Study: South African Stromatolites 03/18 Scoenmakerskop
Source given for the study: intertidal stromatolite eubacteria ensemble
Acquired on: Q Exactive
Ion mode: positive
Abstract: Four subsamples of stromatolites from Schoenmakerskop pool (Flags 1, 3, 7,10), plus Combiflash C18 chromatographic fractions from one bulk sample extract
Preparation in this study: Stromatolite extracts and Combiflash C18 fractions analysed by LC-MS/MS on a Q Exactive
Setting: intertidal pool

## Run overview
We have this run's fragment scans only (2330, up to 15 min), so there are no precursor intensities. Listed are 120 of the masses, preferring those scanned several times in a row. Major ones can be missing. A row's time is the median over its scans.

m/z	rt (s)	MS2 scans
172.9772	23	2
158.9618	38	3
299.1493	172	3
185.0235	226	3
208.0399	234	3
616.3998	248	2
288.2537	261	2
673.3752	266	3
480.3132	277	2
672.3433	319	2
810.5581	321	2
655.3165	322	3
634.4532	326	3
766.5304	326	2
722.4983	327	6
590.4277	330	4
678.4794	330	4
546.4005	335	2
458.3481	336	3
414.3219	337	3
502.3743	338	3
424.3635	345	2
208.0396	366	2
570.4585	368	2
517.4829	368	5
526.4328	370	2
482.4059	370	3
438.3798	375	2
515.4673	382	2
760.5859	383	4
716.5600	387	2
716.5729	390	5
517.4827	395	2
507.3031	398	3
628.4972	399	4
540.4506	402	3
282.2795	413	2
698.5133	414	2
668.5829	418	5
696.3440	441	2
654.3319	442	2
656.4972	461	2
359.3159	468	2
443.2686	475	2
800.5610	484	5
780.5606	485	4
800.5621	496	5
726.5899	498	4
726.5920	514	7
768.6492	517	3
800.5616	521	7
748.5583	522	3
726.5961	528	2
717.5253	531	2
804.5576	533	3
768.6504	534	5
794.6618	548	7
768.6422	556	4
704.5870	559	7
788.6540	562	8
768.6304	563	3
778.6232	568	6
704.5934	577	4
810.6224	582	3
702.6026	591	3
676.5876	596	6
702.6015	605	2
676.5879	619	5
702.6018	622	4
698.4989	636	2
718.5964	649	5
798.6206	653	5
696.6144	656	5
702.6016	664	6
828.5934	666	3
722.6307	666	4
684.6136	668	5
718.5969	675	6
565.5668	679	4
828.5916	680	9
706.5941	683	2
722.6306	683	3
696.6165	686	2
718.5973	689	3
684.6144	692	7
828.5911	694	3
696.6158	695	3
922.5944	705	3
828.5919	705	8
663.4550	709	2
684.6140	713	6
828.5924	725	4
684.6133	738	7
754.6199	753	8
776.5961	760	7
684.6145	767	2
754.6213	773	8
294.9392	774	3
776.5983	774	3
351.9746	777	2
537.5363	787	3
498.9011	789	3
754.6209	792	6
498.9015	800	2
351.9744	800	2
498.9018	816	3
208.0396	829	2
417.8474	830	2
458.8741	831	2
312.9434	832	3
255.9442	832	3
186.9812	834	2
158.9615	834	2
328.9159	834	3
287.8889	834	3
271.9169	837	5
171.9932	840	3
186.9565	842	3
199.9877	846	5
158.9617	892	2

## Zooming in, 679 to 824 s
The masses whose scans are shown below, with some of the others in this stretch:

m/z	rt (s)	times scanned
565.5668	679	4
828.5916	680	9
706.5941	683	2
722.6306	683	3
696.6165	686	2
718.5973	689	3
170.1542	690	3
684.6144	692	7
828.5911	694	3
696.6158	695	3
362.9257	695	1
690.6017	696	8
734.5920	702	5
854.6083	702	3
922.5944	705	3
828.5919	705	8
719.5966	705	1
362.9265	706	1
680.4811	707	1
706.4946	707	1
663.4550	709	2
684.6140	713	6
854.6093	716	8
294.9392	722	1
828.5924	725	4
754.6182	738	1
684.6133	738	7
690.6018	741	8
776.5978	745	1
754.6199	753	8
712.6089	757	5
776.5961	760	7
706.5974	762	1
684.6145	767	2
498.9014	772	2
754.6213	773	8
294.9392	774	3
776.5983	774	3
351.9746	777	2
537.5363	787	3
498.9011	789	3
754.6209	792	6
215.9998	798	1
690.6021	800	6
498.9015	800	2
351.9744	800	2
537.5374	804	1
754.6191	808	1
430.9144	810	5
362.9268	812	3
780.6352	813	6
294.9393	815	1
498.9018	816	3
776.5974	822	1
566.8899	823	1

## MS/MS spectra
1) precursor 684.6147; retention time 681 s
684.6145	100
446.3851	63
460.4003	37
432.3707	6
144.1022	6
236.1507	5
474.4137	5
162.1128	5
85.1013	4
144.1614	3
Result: Best ion formula, uncertain: C41H82NO6+.
Assigned peaks: 684.6145 C41H82NO6+ (precursor); 460.4003 C26H54NO5+; 446.3851 C25H52NO5+; 432.3707 C24H50NO5+; 162.1128 C7H16NO3+; 144.1022 C7H14NO2+; 85.1013 C6H13+

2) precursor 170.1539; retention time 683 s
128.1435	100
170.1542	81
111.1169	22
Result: C10H20NO+; most likely C10H19NO as [M+H]+. No structure assigned.
Assigned peaks: 170.1542 C10H20NO+ (precursor); 128.1435 C8H18N+ (C2H2O lost); 111.1169 C8H15+ (C2H5NO lost)

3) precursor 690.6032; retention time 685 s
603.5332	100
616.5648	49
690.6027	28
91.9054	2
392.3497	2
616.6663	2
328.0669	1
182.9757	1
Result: Candidate ion formulas, none certain: C43H80NO5+, score 0.79. If C43H80NO5+: assigned product ions: 616.5648 C40H74NO3+, 603.5332 C39H71O4+.

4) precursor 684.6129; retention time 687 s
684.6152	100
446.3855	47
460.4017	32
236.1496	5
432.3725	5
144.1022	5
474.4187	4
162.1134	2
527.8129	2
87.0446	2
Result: Best ion formula, uncertain: C41H82NO6+.
Assigned peaks: 684.6152 C41H82NO6+ (precursor); 460.4017 C26H54NO5+; 446.3855 C25H52NO5+; 236.1496 C10H22NO5+; 162.1134 C7H16NO3+; 144.1022 C7H14NO2+; 87.0446 C4H7O2+

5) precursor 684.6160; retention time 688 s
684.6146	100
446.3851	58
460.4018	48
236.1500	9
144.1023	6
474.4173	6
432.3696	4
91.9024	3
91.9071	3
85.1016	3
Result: Best ion formula, uncertain: C41H82NO6+.
Assigned peaks: 684.6146 C41H82NO6+ (precursor); 474.4173 C27H56NO5+; 460.4018 C26H54NO5+; 446.3851 C25H52NO5+; 432.3696 C24H50NO5+; 236.1500 C10H22NO5+; 144.1023 C7H14NO2+; 85.1016 C6H13+

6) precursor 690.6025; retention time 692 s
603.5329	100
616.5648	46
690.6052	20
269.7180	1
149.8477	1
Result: Reads as inorganic or metal-containing ion.

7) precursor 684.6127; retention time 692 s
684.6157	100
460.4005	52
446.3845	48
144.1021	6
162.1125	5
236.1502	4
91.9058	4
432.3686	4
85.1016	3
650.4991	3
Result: Best ion formula, uncertain: C41H82NO6+.
Assigned peaks: 684.6157 C41H82NO6+ (precursor); 460.4005 C26H54NO5+; 446.3845 C25H52NO5+; 432.3686 C24H50NO5+; 236.1502 C10H22NO5+; 162.1125 C7H16NO3+; 144.1021 C7H14NO2+; 85.1016 C6H13+

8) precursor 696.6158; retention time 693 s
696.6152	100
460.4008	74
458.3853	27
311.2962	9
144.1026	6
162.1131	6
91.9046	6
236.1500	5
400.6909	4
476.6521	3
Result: Candidate ion formulas, none certain: C42H82NO6+, score 0.85. If C42H82NO6+: assigned ions: 460.4008 C26H54NO5+, 458.3853 C26H52NO5+, 311.2962 C20H39O2+, 236.1500 C10H22NO5+, 162.1131 C7H16NO3+.

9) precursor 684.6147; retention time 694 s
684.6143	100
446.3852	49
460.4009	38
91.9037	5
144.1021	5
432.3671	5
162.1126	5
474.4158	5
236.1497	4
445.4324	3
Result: Best ion formula, uncertain: C41H82NO6+.
Assigned peaks: 684.6143 C41H82NO6+ (precursor); 474.4158 C27H56NO5+; 460.4009 C26H54NO5+; 446.3852 C25H52NO5+; 236.1497 C10H22NO5+; 162.1126 C7H16NO3+; 144.1021 C7H14NO2+

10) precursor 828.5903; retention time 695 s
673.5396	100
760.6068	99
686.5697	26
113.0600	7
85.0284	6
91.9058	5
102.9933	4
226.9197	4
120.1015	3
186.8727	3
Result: By mass alone: 113.0600 C6H9O2+, 85.0284 C4H5O2+.

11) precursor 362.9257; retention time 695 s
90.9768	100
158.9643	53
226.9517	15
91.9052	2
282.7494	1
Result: Reads as salt cluster ion.

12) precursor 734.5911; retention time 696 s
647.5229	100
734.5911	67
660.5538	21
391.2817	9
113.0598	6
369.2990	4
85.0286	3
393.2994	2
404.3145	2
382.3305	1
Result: By mass alone: 113.0598 C6H9O2+. Candidate ion formulas, none certain: C42H81NNaO7+, score 0.30.

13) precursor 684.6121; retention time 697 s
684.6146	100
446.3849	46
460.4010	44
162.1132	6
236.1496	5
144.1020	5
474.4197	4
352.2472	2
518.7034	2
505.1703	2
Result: Best ion formula, uncertain: C41H82NO6+.
Assigned peaks: 684.6146 C41H82NO6+ (precursor); 460.4010 C26H54NO5+; 446.3849 C25H52NO5+; 236.1496 C10H22NO5+; 162.1132 C7H16NO3+; 144.1020 C7H14NO2+

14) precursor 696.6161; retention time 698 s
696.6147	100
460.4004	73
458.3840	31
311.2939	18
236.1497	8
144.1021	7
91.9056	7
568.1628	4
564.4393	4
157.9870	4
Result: Candidate ion formulas, none certain: C42H82NO6+, score 0.70. If C42H82NO6+: fragment formulas: 460.4004 C26H54NO5+, 458.3840 C26H52NO5+, 311.2939 C20H39O2+, 236.1497 C10H22NO5+.

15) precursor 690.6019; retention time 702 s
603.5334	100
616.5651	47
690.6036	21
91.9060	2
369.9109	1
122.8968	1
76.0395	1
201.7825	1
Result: Candidate ion formulas, none certain: C43H80NO5+, score 0.40.

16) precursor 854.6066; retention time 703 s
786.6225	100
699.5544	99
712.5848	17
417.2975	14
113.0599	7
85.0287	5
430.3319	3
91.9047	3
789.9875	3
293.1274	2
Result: By mass alone: 113.0599 C6H9O2+, 85.0287 C4H5O2+.

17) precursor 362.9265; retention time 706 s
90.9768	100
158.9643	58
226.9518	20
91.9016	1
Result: Reads as salt cluster ion.

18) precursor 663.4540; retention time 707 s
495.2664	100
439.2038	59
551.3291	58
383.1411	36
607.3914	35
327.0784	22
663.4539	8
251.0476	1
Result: [M+H]+, C42H63O4P, CC(C)(C)c1ccc(OP(=O)(Oc2ccc(C(C)(C)C)cc2C(C)(C)C)Oc2ccc(C(C)(C)C)cc2C(C)(C)C)c(C(C)(C)C)c1, Tris(2,4-di-tert-butylphenyl)phosphate [level 2].
Assigned peaks: 663.4539 C42H64O4P+ (precursor); 607.3914 C38H56O4P+ (C4H8 lost); 551.3291 C34H48O4P+; 495.2664 C30H40O4P+; 439.2038 C26H32O4P+; 383.1411 C22H24O4P+

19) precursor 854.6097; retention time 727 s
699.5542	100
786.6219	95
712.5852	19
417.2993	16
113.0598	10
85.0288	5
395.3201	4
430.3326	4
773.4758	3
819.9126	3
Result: By mass alone: 113.0598 C6H9O2+, 85.0288 C4H5O2+.

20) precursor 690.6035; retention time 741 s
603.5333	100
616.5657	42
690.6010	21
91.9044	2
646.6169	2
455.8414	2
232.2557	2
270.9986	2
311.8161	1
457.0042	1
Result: Candidate ion formulas, none certain: C43H80NO5+, score 0.88. If C43H80NO5+: fragments: 616.5657 C40H74NO3+, 603.5333 C39H71O4+.

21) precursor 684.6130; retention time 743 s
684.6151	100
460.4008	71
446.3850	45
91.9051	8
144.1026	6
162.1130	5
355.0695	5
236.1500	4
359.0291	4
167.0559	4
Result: Best ion formula, uncertain: C41H82NO6+.
Assigned peaks: 684.6151 C41H82NO6+ (precursor); 460.4008 C26H54NO5+; 446.3850 C25H52NO5+; 236.1500 C10H22NO5+; 167.0559 C5H11O6+; 162.1130 C7H16NO3+; 144.1026 C7H14NO2+

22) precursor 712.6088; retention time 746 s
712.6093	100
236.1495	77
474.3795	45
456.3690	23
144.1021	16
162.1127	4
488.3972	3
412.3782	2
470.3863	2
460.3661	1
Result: [M+H]+ of DGTS 32:0, C42H81NO7 (rule-based lipid annotation). Only the total of carbons and double bonds is known.
Assigned peaks: 712.6093 C42H82NO7+ (precursor); 474.3795 C26H52NO6+; 456.3690 C26H50NO5+; 236.1495 C10H22NO5+; 162.1127 C7H16NO3+; 144.1021 C7H14NO2+

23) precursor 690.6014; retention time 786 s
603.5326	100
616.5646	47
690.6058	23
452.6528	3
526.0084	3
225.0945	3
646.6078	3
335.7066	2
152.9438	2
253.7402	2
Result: Best ion formula, uncertain: C43H80NO5+. A better scan would help confirm this.

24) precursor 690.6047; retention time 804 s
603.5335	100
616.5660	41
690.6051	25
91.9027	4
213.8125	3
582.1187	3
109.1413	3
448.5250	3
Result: Best ion formula, uncertain: C43H80NO5+. A better scan would help confirm this.
Assigned peaks: 690.6051 C43H80NO5+ (precursor); 616.5660 C40H74NO3+ (C3H6O2 lost); 603.5335 C39H71O4+ (C4H9NO lost)

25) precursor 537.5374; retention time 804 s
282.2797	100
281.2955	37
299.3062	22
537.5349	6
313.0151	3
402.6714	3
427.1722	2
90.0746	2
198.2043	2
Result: [M+H]+ of C34H68N2O2; probably N-[2-(hexadecanoylamino)ethyl]hexadecanamide, CCCCCCCCCCCCCCCC(=O)NCCNC(=O)CCCCCCCCCCCCCCC or a near isomer. Class: Fatty Acyls.
Assigned peaks: 537.5349 C34H69N2O2+ (precursor); 299.3062 C18H39N2O+; 282.2797 C18H36NO+; 281.2955 C18H37N2+

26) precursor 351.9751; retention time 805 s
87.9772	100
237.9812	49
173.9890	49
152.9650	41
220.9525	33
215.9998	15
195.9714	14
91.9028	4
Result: Reads as inorganic or metal-containing ion.

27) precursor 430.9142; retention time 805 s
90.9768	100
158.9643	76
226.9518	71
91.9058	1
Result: Reads as salt cluster ion.

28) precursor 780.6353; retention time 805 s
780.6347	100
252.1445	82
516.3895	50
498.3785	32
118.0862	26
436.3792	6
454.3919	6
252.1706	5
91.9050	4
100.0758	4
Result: Best ion formula, uncertain: C46H86NO8+.
Assigned peaks: 780.6347 C46H86NO8+ (precursor); 516.3895 C28H54NO7+; 498.3785 C28H52NO6+; 436.3792 C27H50NO3+; 252.1445 C10H22NO6+; 118.0862 C5H12NO2+; 100.0758 C5H10NO+

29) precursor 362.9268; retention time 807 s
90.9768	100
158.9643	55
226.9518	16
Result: Reads as salt cluster ion.

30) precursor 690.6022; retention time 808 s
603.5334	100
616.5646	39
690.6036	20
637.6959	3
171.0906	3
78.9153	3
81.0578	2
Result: Reads as inorganic or metal-containing ion.

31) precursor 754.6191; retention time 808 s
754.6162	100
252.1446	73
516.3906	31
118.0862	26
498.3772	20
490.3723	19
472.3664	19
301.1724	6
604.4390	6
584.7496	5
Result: By mass alone: 118.0862 C5H12NO2+.

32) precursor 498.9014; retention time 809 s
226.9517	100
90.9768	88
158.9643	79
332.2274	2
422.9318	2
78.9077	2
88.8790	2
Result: Reads as salt cluster ion.

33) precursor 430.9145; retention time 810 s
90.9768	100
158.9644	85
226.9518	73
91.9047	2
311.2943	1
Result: Reads as salt cluster ion.

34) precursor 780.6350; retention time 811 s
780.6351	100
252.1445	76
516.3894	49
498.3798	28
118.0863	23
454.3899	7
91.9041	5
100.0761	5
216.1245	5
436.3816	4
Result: Best ion formula, uncertain: C46H86NO8+.
Assigned peaks: 780.6351 C46H86NO8+ (precursor); 516.3894 C28H54NO7+; 498.3798 C28H52NO6+; 454.3899 C27H52NO4+; 252.1445 C10H22NO6+; 118.0863 C5H12NO2+; 100.0761 C5H10NO+

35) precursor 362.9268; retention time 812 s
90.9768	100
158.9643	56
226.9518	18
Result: Reads as salt cluster ion.

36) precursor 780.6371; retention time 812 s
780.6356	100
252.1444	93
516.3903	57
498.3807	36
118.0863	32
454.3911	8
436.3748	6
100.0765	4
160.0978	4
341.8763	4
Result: Best ion formula, uncertain: C46H86NO8+.
Assigned peaks: 780.6356 C46H86NO8+ (precursor); 516.3903 C28H54NO7+; 498.3807 C28H52NO6+; 454.3911 C27H52NO4+; 252.1444 C10H22NO6+; 160.0978 C7H14NO3+; 118.0863 C5H12NO2+; 100.0765 C5H10NO+

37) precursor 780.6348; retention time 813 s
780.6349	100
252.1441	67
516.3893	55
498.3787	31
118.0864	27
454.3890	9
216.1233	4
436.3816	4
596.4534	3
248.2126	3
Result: Best ion formula, uncertain: C46H86NO8+.
Assigned peaks: 780.6349 C46H86NO8+ (precursor); 596.4534 C34H62NO7+; 516.3893 C28H54NO7+; 498.3787 C28H52NO6+; 454.3890 C27H52NO4+; 252.1441 C10H22NO6+; 216.1233 C10H18NO4+; 118.0864 C5H12NO2+

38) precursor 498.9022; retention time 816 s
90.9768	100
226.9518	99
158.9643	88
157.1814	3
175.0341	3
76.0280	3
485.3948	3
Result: Reads as salt cluster ion.

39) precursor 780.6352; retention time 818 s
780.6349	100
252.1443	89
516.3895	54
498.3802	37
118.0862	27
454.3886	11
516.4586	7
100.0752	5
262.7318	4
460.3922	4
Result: Best ion formula, uncertain: C46H86NO8+.
Assigned peaks: 780.6349 C46H86NO8+ (precursor); 516.3895 C28H54NO7+; 498.3802 C28H52NO6+; 454.3886 C27H52NO4+; 252.1443 C10H22NO6+; 118.0862 C5H12NO2+; 100.0752 C5H10NO+

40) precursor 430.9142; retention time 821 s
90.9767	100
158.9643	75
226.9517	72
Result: Reads as salt cluster ion.

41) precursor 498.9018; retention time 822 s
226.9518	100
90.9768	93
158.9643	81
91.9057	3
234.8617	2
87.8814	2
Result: Reads as salt cluster ion.

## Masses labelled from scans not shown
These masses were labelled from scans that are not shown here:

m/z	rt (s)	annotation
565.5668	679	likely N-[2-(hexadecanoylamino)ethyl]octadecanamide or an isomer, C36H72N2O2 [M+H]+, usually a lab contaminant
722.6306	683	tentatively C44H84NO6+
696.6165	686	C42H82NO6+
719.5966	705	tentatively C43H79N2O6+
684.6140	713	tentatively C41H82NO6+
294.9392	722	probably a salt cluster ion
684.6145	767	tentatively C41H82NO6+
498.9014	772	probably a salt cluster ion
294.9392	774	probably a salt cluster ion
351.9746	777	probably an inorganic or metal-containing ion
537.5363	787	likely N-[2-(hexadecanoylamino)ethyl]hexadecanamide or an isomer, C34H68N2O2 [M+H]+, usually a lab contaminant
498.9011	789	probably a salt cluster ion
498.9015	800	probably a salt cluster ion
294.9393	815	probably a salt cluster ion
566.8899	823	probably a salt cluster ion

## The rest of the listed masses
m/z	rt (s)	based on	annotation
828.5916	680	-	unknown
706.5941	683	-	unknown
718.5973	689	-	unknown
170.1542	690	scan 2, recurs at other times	probably C10H19NO [M+H]+ (perhaps background, or a peak's tail)
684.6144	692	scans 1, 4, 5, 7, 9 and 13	tentatively C41H82NO6+
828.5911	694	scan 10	unknown
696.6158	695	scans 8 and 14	unknown
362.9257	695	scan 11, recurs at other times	probably a salt cluster ion (perhaps background, or a peak's tail)
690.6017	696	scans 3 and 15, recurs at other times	unknown (perhaps background, or a peak's tail)
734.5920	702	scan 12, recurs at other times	unknown (perhaps background, or a peak's tail)
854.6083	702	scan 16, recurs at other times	unknown (perhaps background, or a peak's tail)
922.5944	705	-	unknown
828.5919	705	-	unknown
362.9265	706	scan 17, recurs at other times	probably a salt cluster ion (perhaps background, or a peak's tail)
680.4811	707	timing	probably [M+NH4]+ of the molecule that gives 663.4550 (putatively Tris(2,4-di-tert-butylphenyl)phosphate), usually a lab contaminant
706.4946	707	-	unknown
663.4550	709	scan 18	putatively Tris(2,4-di-tert-butylphenyl)phosphate, C42H63O4P [M+H]+, usually a lab contaminant
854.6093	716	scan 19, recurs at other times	unknown (perhaps background, or a peak's tail)
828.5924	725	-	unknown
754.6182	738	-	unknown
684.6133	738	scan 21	tentatively C41H82NO6+
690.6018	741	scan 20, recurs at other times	unknown (perhaps background, or a peak's tail)
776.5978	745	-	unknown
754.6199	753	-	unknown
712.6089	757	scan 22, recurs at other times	DGTS 32:0, C42H81NO7 [M+H]+ (perhaps background, or a peak's tail)
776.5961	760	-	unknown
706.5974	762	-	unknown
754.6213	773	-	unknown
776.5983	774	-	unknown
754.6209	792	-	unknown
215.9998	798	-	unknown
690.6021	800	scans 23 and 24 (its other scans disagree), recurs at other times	tentatively C43H80NO5+ (perhaps background, or a peak's tail)
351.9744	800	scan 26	probably an inorganic or metal-containing ion
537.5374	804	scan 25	likely N-[2-(hexadecanoylamino)ethyl]hexadecanamide or an isomer, C34H68N2O2 [M+H]+, usually a lab contaminant
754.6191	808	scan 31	unknown
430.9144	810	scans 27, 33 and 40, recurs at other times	probably a salt cluster ion (perhaps background, or a peak's tail)
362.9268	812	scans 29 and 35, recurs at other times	probably a salt cluster ion (perhaps background, or a peak's tail)
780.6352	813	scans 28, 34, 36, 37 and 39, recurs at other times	tentatively C46H86NO8+ (perhaps background, or a peak's tail)
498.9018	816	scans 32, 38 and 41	probably a salt cluster ion
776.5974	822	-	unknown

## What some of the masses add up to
- At 709 s, 2 masses probably come from one molecule, putatively Tris(2,4-di-tert-butylphenyl)phosphate (C42H63O4P), usually a lab contaminant: 663.4550 [M+H]+ and 680.4811 [M+NH4]+.